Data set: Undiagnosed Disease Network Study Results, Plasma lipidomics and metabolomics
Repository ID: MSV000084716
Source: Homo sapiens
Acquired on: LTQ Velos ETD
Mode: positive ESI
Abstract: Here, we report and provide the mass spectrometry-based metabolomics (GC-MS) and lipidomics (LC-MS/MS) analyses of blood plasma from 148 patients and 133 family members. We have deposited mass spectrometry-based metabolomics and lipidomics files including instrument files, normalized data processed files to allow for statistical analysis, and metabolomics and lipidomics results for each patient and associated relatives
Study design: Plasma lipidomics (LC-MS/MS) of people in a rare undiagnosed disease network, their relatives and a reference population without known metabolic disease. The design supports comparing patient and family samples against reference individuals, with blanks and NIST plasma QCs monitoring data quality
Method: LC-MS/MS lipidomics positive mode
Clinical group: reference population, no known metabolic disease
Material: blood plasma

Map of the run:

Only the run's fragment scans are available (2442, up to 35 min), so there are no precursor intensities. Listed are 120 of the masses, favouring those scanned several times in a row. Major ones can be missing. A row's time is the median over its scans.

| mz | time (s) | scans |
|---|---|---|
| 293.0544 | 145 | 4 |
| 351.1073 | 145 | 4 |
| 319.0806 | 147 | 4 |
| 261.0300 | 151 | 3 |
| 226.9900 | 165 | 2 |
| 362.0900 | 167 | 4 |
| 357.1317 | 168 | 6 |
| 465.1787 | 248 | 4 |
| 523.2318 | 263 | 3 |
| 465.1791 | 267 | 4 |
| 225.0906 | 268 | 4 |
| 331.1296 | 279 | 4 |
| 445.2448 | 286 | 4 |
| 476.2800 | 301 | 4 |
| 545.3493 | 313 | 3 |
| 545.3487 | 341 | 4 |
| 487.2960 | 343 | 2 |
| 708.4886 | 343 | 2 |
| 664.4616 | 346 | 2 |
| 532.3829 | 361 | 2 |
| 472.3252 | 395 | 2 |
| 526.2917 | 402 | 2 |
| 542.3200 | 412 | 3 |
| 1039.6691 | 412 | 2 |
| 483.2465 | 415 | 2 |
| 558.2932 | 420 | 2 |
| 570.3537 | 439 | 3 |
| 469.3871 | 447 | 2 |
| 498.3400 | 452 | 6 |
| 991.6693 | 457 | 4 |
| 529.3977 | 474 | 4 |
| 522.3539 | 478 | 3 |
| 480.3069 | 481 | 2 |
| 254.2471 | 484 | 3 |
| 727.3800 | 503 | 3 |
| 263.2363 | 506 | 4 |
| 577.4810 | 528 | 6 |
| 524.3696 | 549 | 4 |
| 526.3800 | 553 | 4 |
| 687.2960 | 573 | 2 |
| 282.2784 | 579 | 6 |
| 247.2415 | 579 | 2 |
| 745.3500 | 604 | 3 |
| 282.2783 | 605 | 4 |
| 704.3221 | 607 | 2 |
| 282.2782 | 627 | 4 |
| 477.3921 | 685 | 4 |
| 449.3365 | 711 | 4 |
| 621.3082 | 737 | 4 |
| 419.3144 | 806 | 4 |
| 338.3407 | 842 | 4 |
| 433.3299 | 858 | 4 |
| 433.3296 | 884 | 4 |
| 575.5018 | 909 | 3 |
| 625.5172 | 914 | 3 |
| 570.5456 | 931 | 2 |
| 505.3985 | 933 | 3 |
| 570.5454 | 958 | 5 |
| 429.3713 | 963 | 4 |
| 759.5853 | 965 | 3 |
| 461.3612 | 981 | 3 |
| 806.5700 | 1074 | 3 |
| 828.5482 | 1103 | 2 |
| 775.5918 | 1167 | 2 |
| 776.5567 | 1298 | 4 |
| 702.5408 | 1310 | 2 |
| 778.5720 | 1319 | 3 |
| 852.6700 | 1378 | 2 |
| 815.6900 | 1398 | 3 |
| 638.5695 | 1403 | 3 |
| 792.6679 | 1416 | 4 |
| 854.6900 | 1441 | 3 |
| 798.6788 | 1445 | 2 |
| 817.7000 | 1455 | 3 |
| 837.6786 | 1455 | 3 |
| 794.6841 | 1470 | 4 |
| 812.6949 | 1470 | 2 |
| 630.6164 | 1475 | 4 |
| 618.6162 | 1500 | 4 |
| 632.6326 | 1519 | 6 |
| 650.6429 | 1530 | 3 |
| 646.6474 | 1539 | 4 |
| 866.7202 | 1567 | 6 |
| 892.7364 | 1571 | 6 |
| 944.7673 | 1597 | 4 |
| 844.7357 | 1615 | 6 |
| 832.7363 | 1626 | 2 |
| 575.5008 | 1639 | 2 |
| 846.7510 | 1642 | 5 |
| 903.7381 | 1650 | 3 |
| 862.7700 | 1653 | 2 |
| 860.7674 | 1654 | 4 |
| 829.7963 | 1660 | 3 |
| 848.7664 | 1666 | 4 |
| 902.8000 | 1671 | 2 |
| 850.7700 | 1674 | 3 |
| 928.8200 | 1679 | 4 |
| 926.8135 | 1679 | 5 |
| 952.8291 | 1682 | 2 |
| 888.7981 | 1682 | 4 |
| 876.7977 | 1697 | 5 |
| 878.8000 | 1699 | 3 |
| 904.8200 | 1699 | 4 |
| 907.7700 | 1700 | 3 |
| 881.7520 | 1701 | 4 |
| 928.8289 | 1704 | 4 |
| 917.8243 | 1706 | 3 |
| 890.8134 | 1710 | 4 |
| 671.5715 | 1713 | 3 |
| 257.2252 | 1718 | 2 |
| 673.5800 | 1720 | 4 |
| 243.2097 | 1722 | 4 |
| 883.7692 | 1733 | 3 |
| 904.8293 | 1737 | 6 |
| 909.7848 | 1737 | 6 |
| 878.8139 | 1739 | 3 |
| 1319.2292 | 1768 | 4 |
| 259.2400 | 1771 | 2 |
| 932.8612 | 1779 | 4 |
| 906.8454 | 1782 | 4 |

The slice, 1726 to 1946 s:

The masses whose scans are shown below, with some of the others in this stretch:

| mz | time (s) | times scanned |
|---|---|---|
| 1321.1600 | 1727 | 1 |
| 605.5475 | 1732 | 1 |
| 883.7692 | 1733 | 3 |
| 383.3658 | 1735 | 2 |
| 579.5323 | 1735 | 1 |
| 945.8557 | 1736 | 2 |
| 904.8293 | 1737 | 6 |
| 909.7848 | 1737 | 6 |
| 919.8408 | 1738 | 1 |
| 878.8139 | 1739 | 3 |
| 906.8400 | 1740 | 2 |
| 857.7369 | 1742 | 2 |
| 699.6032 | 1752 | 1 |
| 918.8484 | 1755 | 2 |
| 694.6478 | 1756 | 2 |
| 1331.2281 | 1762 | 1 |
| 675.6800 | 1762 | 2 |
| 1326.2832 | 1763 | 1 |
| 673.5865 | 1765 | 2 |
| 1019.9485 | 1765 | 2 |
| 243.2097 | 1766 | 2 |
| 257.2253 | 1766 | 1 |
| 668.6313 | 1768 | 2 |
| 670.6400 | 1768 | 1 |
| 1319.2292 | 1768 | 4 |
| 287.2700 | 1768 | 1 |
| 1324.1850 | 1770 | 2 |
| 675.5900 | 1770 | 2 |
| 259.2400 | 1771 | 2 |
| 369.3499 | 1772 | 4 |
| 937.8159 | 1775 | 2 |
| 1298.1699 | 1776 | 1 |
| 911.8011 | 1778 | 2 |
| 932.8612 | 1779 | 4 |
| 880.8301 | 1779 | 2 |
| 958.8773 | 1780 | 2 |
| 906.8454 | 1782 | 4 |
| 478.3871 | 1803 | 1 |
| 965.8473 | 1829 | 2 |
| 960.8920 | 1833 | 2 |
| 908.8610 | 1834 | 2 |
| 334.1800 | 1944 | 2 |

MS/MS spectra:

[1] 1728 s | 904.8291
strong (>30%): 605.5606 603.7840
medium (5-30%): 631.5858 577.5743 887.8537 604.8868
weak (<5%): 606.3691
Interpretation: Tentative composition C57H110NO6+.

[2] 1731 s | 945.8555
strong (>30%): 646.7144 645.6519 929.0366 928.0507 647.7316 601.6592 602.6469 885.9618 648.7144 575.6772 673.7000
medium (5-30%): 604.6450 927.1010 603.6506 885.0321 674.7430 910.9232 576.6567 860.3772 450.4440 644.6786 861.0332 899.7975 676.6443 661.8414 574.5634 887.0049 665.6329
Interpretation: Tentative composition C59H113N2O6+. Another ion of the same compound would help confirm this.

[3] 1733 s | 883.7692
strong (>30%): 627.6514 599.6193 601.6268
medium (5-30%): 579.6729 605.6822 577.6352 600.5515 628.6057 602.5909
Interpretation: The ion is C55H104NaO6+. This scan alone may not settle the call.

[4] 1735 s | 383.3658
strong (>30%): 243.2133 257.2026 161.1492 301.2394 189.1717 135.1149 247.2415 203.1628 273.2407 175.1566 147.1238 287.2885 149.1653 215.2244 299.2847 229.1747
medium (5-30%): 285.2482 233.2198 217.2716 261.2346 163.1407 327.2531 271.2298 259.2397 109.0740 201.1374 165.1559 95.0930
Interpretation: The ion is C28H47+. This scan alone may not settle the call. Much of the strong signal is not assigned to this ion.

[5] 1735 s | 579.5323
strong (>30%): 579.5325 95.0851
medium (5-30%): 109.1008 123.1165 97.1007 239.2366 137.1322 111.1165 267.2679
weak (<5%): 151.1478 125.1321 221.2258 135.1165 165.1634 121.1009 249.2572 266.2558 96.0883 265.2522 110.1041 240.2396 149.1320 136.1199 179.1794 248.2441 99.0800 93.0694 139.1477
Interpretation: Tentative composition C37H71O4+.
Peak formulas, by exact mass: m/z 579.5325 C37H71O4+ (precursor) | m/z 267.2679 C18H35O+ | m/z 265.2522 C18H33O+ | m/z 249.2572 C18H33+ | m/z 239.2366 C16H31O+ | m/z 221.2258 C16H29+ | m/z 165.1634 C12H21+ | m/z 151.1478 C11H19+ | m/z 137.1322 C10H17+ | m/z 135.1165 C10H15+ | m/z 125.1321 C9H17+ | m/z 123.1165 C9H15+ | m/z 121.1009 C9H13+ | m/z 111.1165 C8H15+ | m/z 109.1008 C8H13+ | m/z 97.1007 C7H13+ | m/z 95.0851 C7H11+

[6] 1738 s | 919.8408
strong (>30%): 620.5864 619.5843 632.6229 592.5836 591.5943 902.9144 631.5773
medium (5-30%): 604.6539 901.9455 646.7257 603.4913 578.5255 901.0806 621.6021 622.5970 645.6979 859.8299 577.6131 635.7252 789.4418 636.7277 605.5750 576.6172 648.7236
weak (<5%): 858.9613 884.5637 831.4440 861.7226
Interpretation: Tentative composition C57H111N2O6+. Another ion of the same compound would help confirm this.

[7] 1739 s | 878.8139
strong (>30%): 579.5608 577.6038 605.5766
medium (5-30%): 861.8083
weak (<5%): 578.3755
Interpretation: Tentative composition C55H108NO6+. This scan alone may not settle the call.

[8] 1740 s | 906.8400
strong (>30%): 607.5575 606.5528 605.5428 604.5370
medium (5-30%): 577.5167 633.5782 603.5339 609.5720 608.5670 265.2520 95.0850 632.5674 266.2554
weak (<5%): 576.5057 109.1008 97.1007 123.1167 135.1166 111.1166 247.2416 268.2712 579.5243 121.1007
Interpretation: Tentative composition C57H110NO6+. What was isolated is the M+2 isotope of that ion.

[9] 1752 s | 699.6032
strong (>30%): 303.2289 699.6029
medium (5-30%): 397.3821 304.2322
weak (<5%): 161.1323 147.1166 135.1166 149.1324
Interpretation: [M+Na]+ of C47H80O2; probably SE 29:1/18:2, CCCCCC=CCC=CCCCCCCCC(=O)OC1CCC2(C)C(=CCC3C2CCC2(C)C(C(C)CCC(CC)C(C)C)CCC32)C1 or a near isomer. Likely class: Steroids and steroid derivatives.
Peak formulas, by exact mass: m/z 699.6029 C47H80NaO2+ (precursor) | m/z 397.3821 C29H49+ | m/z 303.2289 C18H32NaO2+ | m/z 161.1323 C12H17+ | m/z 147.1166 C11H15+

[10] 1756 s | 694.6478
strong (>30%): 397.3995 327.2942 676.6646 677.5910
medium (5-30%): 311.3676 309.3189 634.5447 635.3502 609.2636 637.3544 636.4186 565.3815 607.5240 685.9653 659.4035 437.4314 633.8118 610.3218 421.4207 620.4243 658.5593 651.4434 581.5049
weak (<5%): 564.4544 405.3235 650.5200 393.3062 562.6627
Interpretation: Appears at about the same time as scan 9, and together they fit one molecule, C47H80O2, as [M+Na]+ there and [M+NH4]+ here. So this ion is probably C47H84NO2+.

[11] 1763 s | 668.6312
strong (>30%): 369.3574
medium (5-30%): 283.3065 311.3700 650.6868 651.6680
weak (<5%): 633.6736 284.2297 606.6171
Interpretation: The ion is C45H82NO2+.

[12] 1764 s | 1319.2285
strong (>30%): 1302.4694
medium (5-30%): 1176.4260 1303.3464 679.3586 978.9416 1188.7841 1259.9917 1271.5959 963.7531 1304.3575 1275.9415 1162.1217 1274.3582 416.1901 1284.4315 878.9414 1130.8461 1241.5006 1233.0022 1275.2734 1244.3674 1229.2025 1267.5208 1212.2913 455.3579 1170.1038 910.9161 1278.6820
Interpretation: The ion is C90H160NO4+. Another ion of the same compound would help confirm this. Much of the strong signal is not assigned to this ion.

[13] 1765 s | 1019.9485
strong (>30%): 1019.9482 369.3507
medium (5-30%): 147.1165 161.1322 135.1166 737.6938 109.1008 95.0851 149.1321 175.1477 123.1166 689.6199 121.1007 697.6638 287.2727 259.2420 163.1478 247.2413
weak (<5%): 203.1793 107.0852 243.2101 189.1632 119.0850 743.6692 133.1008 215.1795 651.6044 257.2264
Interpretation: Ion C72H123O2+, likely [M+H]+ of C72H122O2; structure open. This scan alone may not settle the call.
Peak formulas, by exact mass: m/z 1019.9482 C72H123O2+ (precursor) | m/z 743.6692 C52H87O2+ | m/z 737.6938 C54H89+ | m/z 697.6638 C51H85+ | m/z 689.6199 C48H81O2+ | m/z 651.6044 C45H79O2+ | m/z 369.3507 C27H45+ | m/z 287.2727 C21H35+ | m/z 259.2420 C19H31+ | m/z 257.2264 C19H29+ | m/z 247.2413 C18H31+ | m/z 243.2101 C18H27+ | m/z 215.1795 C16H23+ | m/z 203.1793 C15H23+ | m/z 189.1632 C14H21+ | m/z 175.1477 C13H19+ | m/z 163.1478 C12H19+ | m/z 161.1322 C12H17+ | m/z 149.1321 C11H17+ | m/z 147.1165 C11H15+ | m/z 135.1166 C10H15+ | m/z 133.1008 C10H13+ | m/z 123.1166 C9H15+ | m/z 121.1007 C9H13+ | m/z 119.0850 C9H11+ | m/z 109.1008 C8H13+ | m/z 107.0852 C8H11+ | m/z 95.0851 C7H11+
Chance of each structure for C72H122O2 [M+H]+: CC(C)CCCC(C)C1CCC2C3CC=C4CC(CCCCCCCCC=CCCCCCCCC(=O)OC5CCC6(C)C(=CCC7C6CCC6(C)C(C(C)CCCC(C)C)CCC76)C5)CCC4(C)C3CCC12C: 25% | something else: 75%

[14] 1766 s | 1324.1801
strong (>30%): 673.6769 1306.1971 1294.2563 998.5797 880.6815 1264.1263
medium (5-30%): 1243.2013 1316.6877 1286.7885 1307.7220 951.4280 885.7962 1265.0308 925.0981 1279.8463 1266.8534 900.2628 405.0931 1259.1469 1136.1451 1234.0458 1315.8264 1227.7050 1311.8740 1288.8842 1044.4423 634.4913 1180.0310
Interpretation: Tentative composition C90H156NaO4+. Another ion of the same compound would help confirm this.

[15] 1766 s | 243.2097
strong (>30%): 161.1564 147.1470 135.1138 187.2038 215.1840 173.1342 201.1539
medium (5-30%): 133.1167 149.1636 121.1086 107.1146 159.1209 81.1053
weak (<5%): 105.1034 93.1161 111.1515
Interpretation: The ion is C18H27+. This scan alone may not settle the call. Much of the strong signal is not assigned to this ion.

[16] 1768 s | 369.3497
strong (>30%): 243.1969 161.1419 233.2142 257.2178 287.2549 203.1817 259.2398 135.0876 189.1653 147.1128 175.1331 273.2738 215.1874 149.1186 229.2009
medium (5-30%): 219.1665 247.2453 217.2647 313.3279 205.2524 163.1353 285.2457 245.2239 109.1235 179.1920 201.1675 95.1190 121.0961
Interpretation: Tentative composition C27H45+. This scan alone may not settle the call. Much of the strong signal is not assigned to this ion.

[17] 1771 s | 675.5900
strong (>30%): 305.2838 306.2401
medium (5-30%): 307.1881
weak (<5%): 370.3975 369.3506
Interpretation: Tentative formulas, best first: C43H79O5+, score 0.74. Top candidate: [M+H]+ of C43H78O5. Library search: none.

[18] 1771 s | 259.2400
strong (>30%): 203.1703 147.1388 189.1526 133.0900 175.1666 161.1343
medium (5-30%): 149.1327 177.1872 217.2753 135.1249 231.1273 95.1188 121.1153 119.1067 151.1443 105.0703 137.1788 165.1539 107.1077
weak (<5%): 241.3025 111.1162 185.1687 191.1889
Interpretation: The ion is C19H31+. This scan alone may not settle the call. Much of the strong signal is not assigned to this ion.

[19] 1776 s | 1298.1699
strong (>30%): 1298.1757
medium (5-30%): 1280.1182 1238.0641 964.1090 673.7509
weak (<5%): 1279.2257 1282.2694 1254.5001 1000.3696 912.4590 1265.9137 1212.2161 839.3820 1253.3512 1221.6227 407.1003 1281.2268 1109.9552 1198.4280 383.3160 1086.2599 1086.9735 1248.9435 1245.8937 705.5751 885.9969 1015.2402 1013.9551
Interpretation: Tentative composition C90H153O4+. Another ion of the same compound would help confirm this.

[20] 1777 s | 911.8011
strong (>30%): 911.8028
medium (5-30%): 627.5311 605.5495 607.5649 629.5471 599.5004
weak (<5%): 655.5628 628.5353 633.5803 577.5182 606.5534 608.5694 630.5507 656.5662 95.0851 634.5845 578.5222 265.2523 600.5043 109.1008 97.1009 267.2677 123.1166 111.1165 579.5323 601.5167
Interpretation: Ion C57H108NaO6+, likely [M+Na]+ of C57H108O6; structure open. Likely class: Glycerolipids.
Peak formulas, by exact mass: m/z 911.8028 C57H108NaO6+ (precursor) | m/z 655.5628 C41H76NaO4+ | m/z 633.5803 C41H77O4+ | m/z 627.5311 C39H72NaO4+ | m/z 607.5649 C39H75O4+ | m/z 605.5495 C39H73O4+ | m/z 599.5004 C37H68NaO4+ | m/z 577.5182 C37H69O4+ | m/z 267.2677 C18H35O+ | m/z 265.2523 C18H33O+ | m/z 123.1166 C9H15+ | m/z 111.1165 C8H15+ | m/z 109.1008 C8H13+ | m/z 97.1009 C7H13+ | m/z 95.0851 C7H11+

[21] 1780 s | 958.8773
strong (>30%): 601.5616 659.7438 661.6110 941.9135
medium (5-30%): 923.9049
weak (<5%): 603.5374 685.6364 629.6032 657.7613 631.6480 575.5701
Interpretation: The ion is C61H116NO6+. Likely class: Glycerolipids.
Peak formulas, by exact mass: m/z 661.6110 C43H81O4+

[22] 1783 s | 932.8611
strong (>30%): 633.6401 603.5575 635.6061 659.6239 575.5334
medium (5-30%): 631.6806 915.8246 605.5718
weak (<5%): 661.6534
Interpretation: Tentative composition C59H114NO6+.

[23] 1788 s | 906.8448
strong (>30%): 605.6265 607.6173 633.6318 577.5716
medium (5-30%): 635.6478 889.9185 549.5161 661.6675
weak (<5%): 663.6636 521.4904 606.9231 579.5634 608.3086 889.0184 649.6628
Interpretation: Comes out with scan 20, and together they fit one molecule, C57H108O6, as [M+Na]+ there and [M+NH4]+ here. That would make the ion C57H112NO6+.

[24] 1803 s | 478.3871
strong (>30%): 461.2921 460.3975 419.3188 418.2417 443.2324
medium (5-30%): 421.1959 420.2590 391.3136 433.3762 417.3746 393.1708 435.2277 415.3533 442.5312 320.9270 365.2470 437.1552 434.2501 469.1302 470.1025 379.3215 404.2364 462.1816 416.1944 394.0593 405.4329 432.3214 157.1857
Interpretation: Tentative composition C29H52NO4+.

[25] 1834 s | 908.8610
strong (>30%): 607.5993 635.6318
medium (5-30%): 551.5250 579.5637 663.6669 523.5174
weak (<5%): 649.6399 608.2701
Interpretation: The ion is C57H114NO6+. Likely class: Glycerolipids.
Peak formulas, by exact mass: m/z 635.6318 C42H83O3+ | m/z 607.5993 C40H79O3+

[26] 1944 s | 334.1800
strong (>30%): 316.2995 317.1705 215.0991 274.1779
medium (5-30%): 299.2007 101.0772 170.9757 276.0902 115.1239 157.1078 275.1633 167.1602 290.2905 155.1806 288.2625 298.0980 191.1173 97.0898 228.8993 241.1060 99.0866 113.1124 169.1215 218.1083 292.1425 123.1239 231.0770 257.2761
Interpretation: Low-mass fragments fit 169.1215 C10H17O2+. No confident formula. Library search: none.

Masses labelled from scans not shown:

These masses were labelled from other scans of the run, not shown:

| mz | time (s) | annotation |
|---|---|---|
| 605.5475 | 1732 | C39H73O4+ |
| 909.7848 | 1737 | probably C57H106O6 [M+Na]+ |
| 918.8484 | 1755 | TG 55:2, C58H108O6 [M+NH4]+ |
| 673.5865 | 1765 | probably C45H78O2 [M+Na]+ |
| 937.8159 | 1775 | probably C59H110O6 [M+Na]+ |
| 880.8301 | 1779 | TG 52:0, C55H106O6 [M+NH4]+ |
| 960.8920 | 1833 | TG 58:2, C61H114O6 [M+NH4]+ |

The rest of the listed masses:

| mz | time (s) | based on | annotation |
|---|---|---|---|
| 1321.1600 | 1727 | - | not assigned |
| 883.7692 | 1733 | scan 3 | probably C55H104NaO6+ |
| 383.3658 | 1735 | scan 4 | probably C28H47+ (the spectrum may be mixed) |
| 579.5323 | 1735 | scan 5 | tentatively C37H71O4+ |
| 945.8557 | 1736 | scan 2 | tentatively C59H113N2O6+ |
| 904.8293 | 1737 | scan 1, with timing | probably [M+NH4]+ of the molecule that gives 909.7848 (C57H106O6) |
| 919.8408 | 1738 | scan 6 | tentatively C57H111N2O6+ |
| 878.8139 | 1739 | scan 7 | tentatively C55H108NO6+ |
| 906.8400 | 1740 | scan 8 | perhaps an isotope peak of C57H110NO6+ |
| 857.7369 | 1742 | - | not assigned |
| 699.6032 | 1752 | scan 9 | likely SE 29:1/18:2 or an isomer, C47H80O2 [M+Na]+ |
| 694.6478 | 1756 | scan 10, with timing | probably [M+NH4]+ of the molecule that gives 699.6032 (likely SE 29:1/18:2 or an isomer) |
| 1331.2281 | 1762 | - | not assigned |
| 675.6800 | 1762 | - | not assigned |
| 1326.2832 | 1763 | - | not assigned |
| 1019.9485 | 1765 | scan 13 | probably C72H122O2 [M+H]+ |
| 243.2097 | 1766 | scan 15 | probably C18H27+ (the spectrum may be mixed) |
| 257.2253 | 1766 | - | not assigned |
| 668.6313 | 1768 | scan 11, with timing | probably [M+NH4]+ of the molecule that gives 673.5865 (C45H78O2) |
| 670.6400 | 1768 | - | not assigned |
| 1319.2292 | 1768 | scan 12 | probably C90H160NO4+ (the spectrum may be mixed) |
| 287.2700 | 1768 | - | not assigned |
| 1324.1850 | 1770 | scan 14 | tentatively C90H156NaO4+ |
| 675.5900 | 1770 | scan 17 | not assigned |
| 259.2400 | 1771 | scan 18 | probably C19H31+ (the spectrum may be mixed) |
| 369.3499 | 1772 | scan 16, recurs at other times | tentatively C27H45+ (the spectrum may be mixed) (perhaps background, or a peak's tail) |
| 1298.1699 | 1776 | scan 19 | tentatively C90H153O4+ |
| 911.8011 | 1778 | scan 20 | probably C57H108O6 [M+Na]+ |
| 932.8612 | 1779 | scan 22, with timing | probably [M+NH4]+ of the molecule that gives 937.8159 (C59H110O6) |
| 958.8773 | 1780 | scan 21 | C61H116NO6+ |
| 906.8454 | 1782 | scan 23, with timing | probably [M+NH4]+ of the molecule that gives 911.8011 (C57H108O6) |
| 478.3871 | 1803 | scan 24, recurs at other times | tentatively C29H52NO4+ (perhaps background, or a peak's tail) |
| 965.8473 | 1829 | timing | probably [M+Na]+ of the molecule that gives 960.8920 (TG 58:2) |
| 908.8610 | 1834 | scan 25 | C57H114NO6+ |
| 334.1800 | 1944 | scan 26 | not assigned |

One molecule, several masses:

- At 1737 s, 2 masses probably come from one molecule, C57H106O6: 909.7848 [M+Na]+ and 904.8293 [M+NH4]+.
- At 1752 s, 2 masses probably come from one molecule, likely SE 29:1/18:2 or an isomer (C47H80O2): 699.6032 [M+Na]+ and 694.6478 [M+NH4]+.
- At 1765 s, 2 masses probably come from one molecule, C45H78O2: 673.5865 [M+Na]+ and 668.6313 [M+NH4]+.
- At 1775 s, 2 masses probably come from one molecule, C59H110O6: 937.8159 [M+Na]+ and 932.8612 [M+NH4]+.
- At 1778 s, 2 masses probably come from one molecule, C57H108O6: 911.8011 [M+Na]+ and 906.8454 [M+NH4]+.
- At 1833 s, 2 masses probably come from one molecule, TG 58:2 (C61H114O6): 960.8920 [M+NH4]+ and 965.8473 [M+Na]+.